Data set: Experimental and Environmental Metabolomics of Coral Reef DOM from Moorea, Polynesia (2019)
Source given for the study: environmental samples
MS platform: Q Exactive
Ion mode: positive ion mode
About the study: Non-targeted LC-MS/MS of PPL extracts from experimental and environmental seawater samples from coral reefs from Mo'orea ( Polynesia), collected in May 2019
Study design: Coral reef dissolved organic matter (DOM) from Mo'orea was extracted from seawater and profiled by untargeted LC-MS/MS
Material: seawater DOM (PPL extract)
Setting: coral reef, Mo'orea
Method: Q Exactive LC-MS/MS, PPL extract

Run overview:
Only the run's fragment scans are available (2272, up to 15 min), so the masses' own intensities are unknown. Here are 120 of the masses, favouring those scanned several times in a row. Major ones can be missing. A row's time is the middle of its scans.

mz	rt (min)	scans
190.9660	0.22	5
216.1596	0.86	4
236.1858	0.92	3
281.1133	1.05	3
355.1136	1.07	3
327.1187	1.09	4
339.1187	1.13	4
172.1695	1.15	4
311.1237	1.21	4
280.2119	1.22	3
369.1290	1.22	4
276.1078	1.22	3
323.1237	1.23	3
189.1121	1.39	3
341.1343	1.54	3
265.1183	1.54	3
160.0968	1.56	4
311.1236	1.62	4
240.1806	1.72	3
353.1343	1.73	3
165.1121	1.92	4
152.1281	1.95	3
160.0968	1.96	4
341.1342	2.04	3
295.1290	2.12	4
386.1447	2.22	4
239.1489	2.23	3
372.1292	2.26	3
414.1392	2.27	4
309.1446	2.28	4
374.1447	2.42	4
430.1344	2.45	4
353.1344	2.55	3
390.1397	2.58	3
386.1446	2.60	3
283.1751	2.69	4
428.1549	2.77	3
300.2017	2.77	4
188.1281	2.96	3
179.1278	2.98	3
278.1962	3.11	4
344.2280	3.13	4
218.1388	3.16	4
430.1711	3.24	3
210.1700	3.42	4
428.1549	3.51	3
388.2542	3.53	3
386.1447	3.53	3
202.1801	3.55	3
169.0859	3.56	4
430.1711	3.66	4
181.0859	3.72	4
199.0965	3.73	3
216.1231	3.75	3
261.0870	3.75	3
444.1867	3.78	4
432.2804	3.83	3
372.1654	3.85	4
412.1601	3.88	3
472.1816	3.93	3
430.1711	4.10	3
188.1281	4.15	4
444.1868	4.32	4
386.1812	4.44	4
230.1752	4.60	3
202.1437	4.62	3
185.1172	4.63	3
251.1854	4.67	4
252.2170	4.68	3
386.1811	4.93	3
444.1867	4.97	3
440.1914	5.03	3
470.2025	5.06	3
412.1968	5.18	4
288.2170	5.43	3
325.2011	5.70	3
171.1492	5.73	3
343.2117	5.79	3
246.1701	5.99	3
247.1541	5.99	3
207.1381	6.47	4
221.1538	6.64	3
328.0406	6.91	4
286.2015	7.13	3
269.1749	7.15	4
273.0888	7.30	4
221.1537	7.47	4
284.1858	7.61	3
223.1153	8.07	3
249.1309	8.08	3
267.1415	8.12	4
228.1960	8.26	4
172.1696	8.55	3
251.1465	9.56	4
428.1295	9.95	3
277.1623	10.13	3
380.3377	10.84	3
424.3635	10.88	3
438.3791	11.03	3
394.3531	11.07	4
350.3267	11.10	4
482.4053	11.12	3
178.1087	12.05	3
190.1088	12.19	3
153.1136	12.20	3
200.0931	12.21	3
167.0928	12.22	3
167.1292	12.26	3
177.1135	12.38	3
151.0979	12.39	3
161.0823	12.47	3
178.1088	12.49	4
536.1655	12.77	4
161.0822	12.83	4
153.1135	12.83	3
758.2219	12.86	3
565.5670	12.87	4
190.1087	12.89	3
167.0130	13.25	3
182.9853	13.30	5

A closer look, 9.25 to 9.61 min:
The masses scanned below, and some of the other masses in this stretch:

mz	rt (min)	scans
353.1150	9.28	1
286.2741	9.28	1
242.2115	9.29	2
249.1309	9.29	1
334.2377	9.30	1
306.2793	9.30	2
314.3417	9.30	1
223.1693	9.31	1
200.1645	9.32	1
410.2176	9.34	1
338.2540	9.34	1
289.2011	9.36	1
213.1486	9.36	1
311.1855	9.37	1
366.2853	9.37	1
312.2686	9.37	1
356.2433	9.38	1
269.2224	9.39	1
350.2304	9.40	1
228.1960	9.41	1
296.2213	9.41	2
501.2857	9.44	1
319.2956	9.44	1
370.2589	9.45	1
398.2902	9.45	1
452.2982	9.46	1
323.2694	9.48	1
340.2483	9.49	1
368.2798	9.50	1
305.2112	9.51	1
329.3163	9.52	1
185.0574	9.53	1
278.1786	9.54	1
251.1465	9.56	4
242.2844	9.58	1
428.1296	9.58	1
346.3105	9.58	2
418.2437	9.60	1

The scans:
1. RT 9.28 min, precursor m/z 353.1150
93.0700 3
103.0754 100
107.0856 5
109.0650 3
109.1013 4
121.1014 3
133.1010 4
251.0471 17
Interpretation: Best ion formula, uncertain: C17H22O6P+. Likely class: Organic phosphoric acids and derivatives. This scan alone may not settle the call.
Fragment ions:
  103.0754 = C5H11O2+
  107.0856 = C8H11+
  109.1013 = C8H13+
  251.0471 = C12H12O4P+ (loss of C5H10O2)
Ranked candidates for C17H21O6P [M+H]+:
  0.12 COCCOCCOP(=O)(Oc1ccccc1)Oc1ccccc1 (in silico)
  0.88 none of these

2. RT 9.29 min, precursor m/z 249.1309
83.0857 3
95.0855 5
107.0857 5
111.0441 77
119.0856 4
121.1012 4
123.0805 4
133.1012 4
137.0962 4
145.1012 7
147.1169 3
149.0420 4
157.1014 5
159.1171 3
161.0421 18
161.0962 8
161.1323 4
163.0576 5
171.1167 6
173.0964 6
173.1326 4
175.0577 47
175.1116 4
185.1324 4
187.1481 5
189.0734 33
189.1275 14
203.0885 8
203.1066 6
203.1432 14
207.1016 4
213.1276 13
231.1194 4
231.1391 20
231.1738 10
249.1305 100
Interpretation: The ion is C15H21OS+.
Fragment ions:
  83.0857 = C6H11+ (loss of C9H10OS)
  95.0855 = C7H11+ (loss of C8H10OS)
  107.0857 = C8H11+ (loss of C7H10OS)
  119.0856 = C9H11+ (loss of C6H10OS)
  121.1012 = C9H13+ (loss of C6H8OS)
  123.0805 = C8H11O+ (loss of C7H10S)
  133.1012 = C10H13+ (loss of C5H8OS)
  137.0962 = C9H13O+ (loss of C6H8S)
  145.1012 = C11H13+ (loss of C4H8OS)
  147.1169 = C11H15+ (loss of C4H6OS)
  149.0420 = C9H9S+ (loss of C6H12O)
  157.1014 = C12H13+ (loss of C3H8OS)
  159.1171 = C12H15+ (loss of C3H6OS)
  161.0421 = C10H9S+ (loss of C5H12O)
  161.0962 = C11H13O+ (loss of C4H8S)
  161.1323 = C12H17+ (loss of C3H4OS)
  163.0576 = C10H11S+ (loss of C5H10O)
  171.1167 = C13H15+ (loss of C2H6OS)
  173.0964 = C12H13O+ (loss of C3H8S)
  173.1326 = C13H17+ (loss of C2H4OS)
  175.0577 = C11H11S+ (loss of C4H10O)
  175.1116 = C12H15O+ (loss of C3H6S)
  185.1324 = C14H17+ (loss of CH4OS)
  187.1481 = C14H19+ (loss of CH2OS)
  189.0734 = C12H13S+ (loss of C3H8O)
  189.1275 = C13H17O+ (loss of C2H4S)
  203.0885 = C13H15S+ (loss of C2H6O)
  203.1432 = C14H19O+ (loss of CH2S)
  213.1276 = C15H17O+
  231.1194 = C15H19S+ (loss of H2O)
  249.1305 = C15H21OS+ precursor

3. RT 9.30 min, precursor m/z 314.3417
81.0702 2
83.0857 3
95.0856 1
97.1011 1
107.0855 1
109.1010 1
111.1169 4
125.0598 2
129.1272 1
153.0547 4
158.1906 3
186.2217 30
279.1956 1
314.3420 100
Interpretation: Best ion formula, uncertain: C20H44NO+.
Fragment ions:
  81.0702 = C6H9+
  83.0857 = C6H11+
  95.0856 = C7H11+
  111.1169 = C8H15+
  158.1906 = C10H24N+ (loss of C10H20O)
  186.2217 = C12H28N+ (loss of C8H16O)
  314.3420 = C20H44NO+ precursor

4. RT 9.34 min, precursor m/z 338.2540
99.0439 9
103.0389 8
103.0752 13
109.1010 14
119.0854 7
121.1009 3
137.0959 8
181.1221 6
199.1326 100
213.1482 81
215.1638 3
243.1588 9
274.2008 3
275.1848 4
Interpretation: Likely formula C16H32O6 ([M+NH4]+, ion C16H36NO6+). Some main peaks are unassigned, so the spectrum may be mixed.

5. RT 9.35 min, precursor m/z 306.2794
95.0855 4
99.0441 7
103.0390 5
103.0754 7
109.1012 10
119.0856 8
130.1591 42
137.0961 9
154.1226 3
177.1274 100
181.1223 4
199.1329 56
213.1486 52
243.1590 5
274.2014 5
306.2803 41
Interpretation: Likely formula C20H35NO ([M+H]+, ion C20H36NO+).
Fragment ions:
  109.1012 = C8H13+ (loss of C12H23NO)
  119.0856 = C9H11+ (loss of C11H25NO)
  130.1591 = C8H20N+ (loss of C12H16O)
  137.0961 = C9H13O+ (loss of C11H23N)
  177.1274 = C12H17O+ (loss of C8H19N)
  306.2803 = C20H36NO+ precursor
Ranked candidates for C20H35NO [M+H]+:
  0.10 2-tert-butyl-6-[(dibutylamino)methyl]-4-methylphenol, CCCCN(CCCC)Cc1cc(C)cc(C(C)(C)C)c1O
  0.90 none of these

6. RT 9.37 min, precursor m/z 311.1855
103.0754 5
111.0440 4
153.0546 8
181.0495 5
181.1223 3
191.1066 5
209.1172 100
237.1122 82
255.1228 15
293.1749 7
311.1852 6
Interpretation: Best ion formula, uncertain: C17H27O5+.
Fragment ions:
  103.0754 = C5H11O2+
  111.0440 = C6H7O2+
  153.0546 = C8H9O3+ (loss of C9H18O2)
  181.0495 = C9H9O4+ (loss of C8H18O)
  191.1066 = C12H15O2+ (loss of C5H12O3)
  209.1172 = C12H17O3+ (loss of C5H10O2)
  237.1122 = C13H17O4+ (loss of C4H10O)
  255.1228 = C13H19O5+ (loss of C4H8)
  293.1749 = C17H25O4+ (loss of H2O)
  311.1852 = C17H27O5+ precursor

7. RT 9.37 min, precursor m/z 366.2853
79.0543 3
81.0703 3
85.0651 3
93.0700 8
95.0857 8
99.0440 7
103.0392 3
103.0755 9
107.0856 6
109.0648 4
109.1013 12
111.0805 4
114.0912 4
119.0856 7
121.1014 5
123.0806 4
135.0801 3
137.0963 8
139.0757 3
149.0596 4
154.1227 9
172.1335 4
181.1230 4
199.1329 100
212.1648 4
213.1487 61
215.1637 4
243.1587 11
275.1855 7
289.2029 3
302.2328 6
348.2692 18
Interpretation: Formula candidates: C18H40NO6+, score 0.28. Fragments with one fitting formula: 154.1227 C9H16NO+, 137.0963 C9H13O+, 121.1014 C9H13+, 119.0856 C9H11+, 109.1013 C8H13+, 107.0856 C8H11+, 103.0755 C5H11O2+, 99.0440 C5H7O2+, 95.0857 C7H11+, 93.0700 C7H9+.

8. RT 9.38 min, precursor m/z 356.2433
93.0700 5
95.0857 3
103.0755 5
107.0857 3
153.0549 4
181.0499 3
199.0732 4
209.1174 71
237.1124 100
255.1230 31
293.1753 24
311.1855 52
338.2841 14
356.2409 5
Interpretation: Likely formula C19H30O5 ([M+NH4]+, ion C19H34NO5+).
Fragment ions:
  93.0700 = C7H9+
  103.0755 = C5H11O2+
  153.0549 = C8H9O3+
  209.1174 = C12H17O3+ (loss of C7H17NO2)
  255.1230 = C13H19O5+ (loss of C6H15N)
  293.1753 = C17H25O4+
  311.1855 = C17H27O5+ (loss of C2H7N)
  356.2409 = C19H34NO5+ precursor

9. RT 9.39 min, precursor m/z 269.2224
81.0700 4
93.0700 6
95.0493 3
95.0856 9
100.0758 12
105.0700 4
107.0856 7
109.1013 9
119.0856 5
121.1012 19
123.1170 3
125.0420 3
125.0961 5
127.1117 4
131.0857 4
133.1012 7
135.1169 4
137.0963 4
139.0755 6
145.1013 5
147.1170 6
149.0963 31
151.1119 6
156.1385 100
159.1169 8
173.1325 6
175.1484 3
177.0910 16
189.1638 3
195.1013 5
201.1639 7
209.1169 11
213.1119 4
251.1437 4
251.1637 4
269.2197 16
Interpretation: The ion is C15H29N2O2+. Another ion of the same compound would help confirm this.
Fragment ions:
  81.0700 = C6H9+ (loss of C9H20N2O2)
  93.0700 = C7H9+ (loss of C8H20N2O2)
  95.0856 = C7H11+ (loss of C8H18N2O2)
  100.0758 = C5H10NO+ (loss of C10H19NO)
  107.0856 = C8H11+ (loss of C7H18N2O2)
  109.1013 = C8H13+ (loss of C7H16N2O2)
  119.0856 = C9H11+
  121.1012 = C9H13+ (loss of C6H16N2O2)
  125.0961 = C8H13O+ (loss of C7H16N2O)
  127.1117 = C8H15O+ (loss of C7H14N2O)
  131.0857 = C10H11+
  133.1012 = C10H13+
  135.1169 = C10H15+ (loss of C5H14N2O2)
  139.0755 = C8H11O2+ (loss of C7H18N2)
  145.1013 = C11H13+
  147.1170 = C11H15+
  151.1119 = C10H15O+ (loss of C5H14N2O)
  156.1385 = C9H18NO+ (loss of C6H11NO)
  159.1169 = C12H15+
  173.1325 = C13H17+
  269.2197 = C15H29N2O2+ precursor

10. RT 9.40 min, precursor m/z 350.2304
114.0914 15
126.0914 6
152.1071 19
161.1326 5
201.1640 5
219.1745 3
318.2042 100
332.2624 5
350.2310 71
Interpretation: Best ion formula, uncertain: C18H33NNaO4+. Another ion of the same compound would help confirm this.
Fragment ions:
  114.0914 = C6H12NO+
  126.0914 = C7H12NO+
  152.1071 = C9H14NO+ (loss of C9H19NaO3)
  161.1326 = C12H17+
  201.1640 = C15H21+
  318.2042 = C17H29NNaO3+ (loss of CH4O)
  350.2310 = C18H33NNaO4+ precursor

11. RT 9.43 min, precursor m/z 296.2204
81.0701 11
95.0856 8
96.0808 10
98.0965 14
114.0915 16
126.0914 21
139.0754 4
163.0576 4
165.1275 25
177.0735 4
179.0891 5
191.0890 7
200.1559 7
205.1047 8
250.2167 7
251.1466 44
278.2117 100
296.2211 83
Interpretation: Fragments with one fitting formula: 165.1275 C11H17O+, 126.0914 C7H12NO+, 114.0915 C6H12NO+, 98.0965 C6H12N+, 96.0808 C6H10N+, 95.0856 C7H11+, 81.0701 C6H9+.

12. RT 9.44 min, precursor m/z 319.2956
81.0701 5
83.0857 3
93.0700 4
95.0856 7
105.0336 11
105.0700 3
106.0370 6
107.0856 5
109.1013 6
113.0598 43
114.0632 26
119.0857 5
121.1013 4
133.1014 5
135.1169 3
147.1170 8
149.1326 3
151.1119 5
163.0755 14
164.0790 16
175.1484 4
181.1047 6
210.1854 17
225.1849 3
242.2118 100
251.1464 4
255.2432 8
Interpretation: Best ion formula, uncertain: C17H39N2O3+. Another ion of the same compound would help confirm this.
Fragment ions:
  81.0701 = C6H9+
  93.0700 = C7H9+
  95.0856 = C7H11+
  107.0856 = C8H11+
  109.1013 = C8H13+
  113.0598 = C6H9O2+
  119.0857 = C9H11+
  121.1013 = C9H13+
  133.1014 = C10H13+
  147.1170 = C11H15+
  151.1119 = C10H15O+
  175.1484 = C13H19+
  242.2118 = C14H28NO2+
  255.2432 = C15H31N2O+

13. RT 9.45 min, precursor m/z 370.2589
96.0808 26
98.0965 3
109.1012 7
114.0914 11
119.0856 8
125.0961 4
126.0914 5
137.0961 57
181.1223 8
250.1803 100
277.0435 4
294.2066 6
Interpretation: Likely formula C20H35NO5 ([M+H]+, ion C20H36NO5+).
Fragment ions:
  96.0808 = C6H10N+
  109.1012 = C8H13+
  114.0914 = C6H12NO+
  119.0856 = C9H11+
  125.0961 = C8H13O+
  126.0914 = C7H12NO+
  137.0961 = C9H13O+
  181.1223 = C11H17O2+ (loss of C9H19NO3)
  250.1803 = C15H24NO2+ (loss of C5H12O3)
  294.2066 = C17H28NO3+ (loss of C3H8O2)

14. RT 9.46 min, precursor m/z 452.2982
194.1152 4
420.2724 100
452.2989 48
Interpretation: Likely formula C23H43NO6 ([M+Na]+, ion C23H43NNaO6+).
Fragment ions:
  194.1152 = C9H17NNaO2+
  420.2724 = C22H39NNaO5+ (loss of CH4O)
  452.2989 = C23H43NNaO6+ precursor

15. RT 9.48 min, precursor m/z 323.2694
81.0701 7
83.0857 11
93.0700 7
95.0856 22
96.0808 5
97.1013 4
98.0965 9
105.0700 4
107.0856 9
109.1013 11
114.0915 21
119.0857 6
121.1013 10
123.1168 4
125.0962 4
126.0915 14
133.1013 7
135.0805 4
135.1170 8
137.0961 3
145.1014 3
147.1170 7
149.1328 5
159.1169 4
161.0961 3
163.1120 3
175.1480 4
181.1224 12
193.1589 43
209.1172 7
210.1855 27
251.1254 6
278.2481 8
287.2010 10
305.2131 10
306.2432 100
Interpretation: The ion is C19H35N2O2+.
Fragment ions:
  81.0701 = C6H9+
  83.0857 = C6H11+
  93.0700 = C7H9+
  95.0856 = C7H11+
  96.0808 = C6H10N+
  98.0965 = C6H12N+
  107.0856 = C8H11+
  109.1013 = C8H13+
  114.0915 = C6H12NO+
  119.0857 = C9H11+
  121.1013 = C9H13+
  123.1168 = C9H15+
  126.0915 = C7H12NO+ (loss of C12H23NO)
  133.1013 = C10H13+ (loss of C9H22N2O2)
  135.0805 = C9H11O+ (loss of C10H24N2O)
  135.1170 = C10H15+ (loss of C9H20N2O2)
  147.1170 = C11H15+ (loss of C8H20N2O2)
  149.1328 = C11H17+ (loss of C8H18N2O2)
  181.1224 = C11H17O2+ (loss of C8H18N2)
  193.1589 = C13H21O+ (loss of C6H14N2O)
  210.1855 = C13H24NO+ (loss of C6H11NO)
  278.2481 = C18H32NO+ (loss of CH3NO)
  306.2432 = C19H32NO2+ (loss of NH3)

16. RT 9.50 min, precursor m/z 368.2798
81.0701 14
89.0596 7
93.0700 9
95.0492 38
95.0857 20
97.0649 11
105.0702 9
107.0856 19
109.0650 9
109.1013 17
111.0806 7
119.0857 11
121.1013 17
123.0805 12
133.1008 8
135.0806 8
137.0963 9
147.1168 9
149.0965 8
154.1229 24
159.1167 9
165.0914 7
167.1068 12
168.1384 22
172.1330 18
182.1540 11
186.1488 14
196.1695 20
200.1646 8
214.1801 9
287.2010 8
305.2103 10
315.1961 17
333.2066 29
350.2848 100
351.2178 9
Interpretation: The ion is C21H38NO4+.
Fragment ions:
  81.0701 = C6H9+
  93.0700 = C7H9+
  95.0492 = C6H7O+
  95.0857 = C7H11+
  97.0649 = C6H9O+
  105.0702 = C8H9+
  107.0856 = C8H11+
  109.0650 = C7H9O+
  109.1013 = C8H13+
  111.0806 = C7H11O+
  119.0857 = C9H11+
  121.1013 = C9H13+
  123.0805 = C8H11O+
  133.1008 = C10H13+
  135.0806 = C9H11O+
  137.0963 = C9H13O+
  147.1168 = C11H15+
  149.0965 = C10H13O+
  154.1229 = C9H16NO+
  159.1167 = C12H15+
  165.0914 = C10H13O2+
  167.1068 = C10H15O2+
  168.1384 = C10H18NO+
  172.1330 = C9H18NO2+ (loss of C12H20O2)
  182.1540 = C11H20NO+ (loss of C10H18O3)
  186.1488 = C10H20NO2+ (loss of C11H18O2)
  196.1695 = C12H22NO+ (loss of C9H16O3)
  200.1646 = C11H22NO2+ (loss of C10H16O2)
  214.1801 = C12H24NO2+ (loss of C9H14O2)
  287.2010 = C19H27O2+

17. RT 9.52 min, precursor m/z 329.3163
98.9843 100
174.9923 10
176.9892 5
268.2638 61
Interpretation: Likely formula C19H40N2O2 ([M+H]+, ion C19H41N2O2+). Some main peaks are unassigned, so the spectrum may be mixed.

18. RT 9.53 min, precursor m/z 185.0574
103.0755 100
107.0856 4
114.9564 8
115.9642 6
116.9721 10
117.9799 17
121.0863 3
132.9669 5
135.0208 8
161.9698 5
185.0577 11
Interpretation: The ion is C10H10NaO2+. Another ion of the same compound would help confirm this. Some main peaks are unassigned, so the spectrum may be mixed.

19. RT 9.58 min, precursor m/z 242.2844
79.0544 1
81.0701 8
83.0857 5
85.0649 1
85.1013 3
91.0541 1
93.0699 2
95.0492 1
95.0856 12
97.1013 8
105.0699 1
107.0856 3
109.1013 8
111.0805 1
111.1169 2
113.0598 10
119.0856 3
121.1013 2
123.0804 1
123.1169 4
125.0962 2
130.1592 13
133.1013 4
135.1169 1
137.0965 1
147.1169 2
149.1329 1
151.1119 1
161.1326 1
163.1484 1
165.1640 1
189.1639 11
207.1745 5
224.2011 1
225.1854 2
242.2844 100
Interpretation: The ion is C16H36N+.

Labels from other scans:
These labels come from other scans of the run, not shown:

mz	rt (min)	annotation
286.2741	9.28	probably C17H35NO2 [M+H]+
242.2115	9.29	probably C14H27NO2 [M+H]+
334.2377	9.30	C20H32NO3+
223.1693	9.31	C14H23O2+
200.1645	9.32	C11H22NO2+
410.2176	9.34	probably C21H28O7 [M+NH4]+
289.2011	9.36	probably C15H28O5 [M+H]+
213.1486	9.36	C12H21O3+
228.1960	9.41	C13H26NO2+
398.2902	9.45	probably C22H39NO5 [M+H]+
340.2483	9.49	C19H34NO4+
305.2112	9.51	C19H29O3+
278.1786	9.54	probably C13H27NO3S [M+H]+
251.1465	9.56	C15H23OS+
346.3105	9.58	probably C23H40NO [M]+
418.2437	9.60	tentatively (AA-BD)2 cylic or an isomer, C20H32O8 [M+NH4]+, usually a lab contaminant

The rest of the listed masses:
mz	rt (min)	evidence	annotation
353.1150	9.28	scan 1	tentatively C17H22O6P+
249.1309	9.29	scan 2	C15H21OS+
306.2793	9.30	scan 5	probably C20H35NO [M+H]+
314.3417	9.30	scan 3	tentatively C20H44NO+
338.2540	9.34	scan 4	probably C16H32O6 [M+NH4]+ (the spectrum may be mixed)
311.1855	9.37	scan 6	tentatively C17H27O5+
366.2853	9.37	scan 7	unlabelled
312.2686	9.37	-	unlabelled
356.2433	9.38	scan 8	probably C19H30O5 [M+NH4]+
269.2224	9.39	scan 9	probably C15H29N2O2+
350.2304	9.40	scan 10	tentatively C18H33NNaO4+
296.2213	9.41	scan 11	unlabelled
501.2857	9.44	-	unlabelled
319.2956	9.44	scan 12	tentatively C17H39N2O3+
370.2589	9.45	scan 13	probably C20H35NO5 [M+H]+
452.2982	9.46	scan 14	probably C23H43NO6 [M+Na]+
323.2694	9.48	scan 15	C19H35N2O2+
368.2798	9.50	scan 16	C21H38NO4+
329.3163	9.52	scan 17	probably C19H40N2O2 [M+H]+ (the spectrum may be mixed)
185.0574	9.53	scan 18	probably C10H10NaO2+ (the spectrum may be mixed)
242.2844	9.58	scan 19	probably C16H36N+
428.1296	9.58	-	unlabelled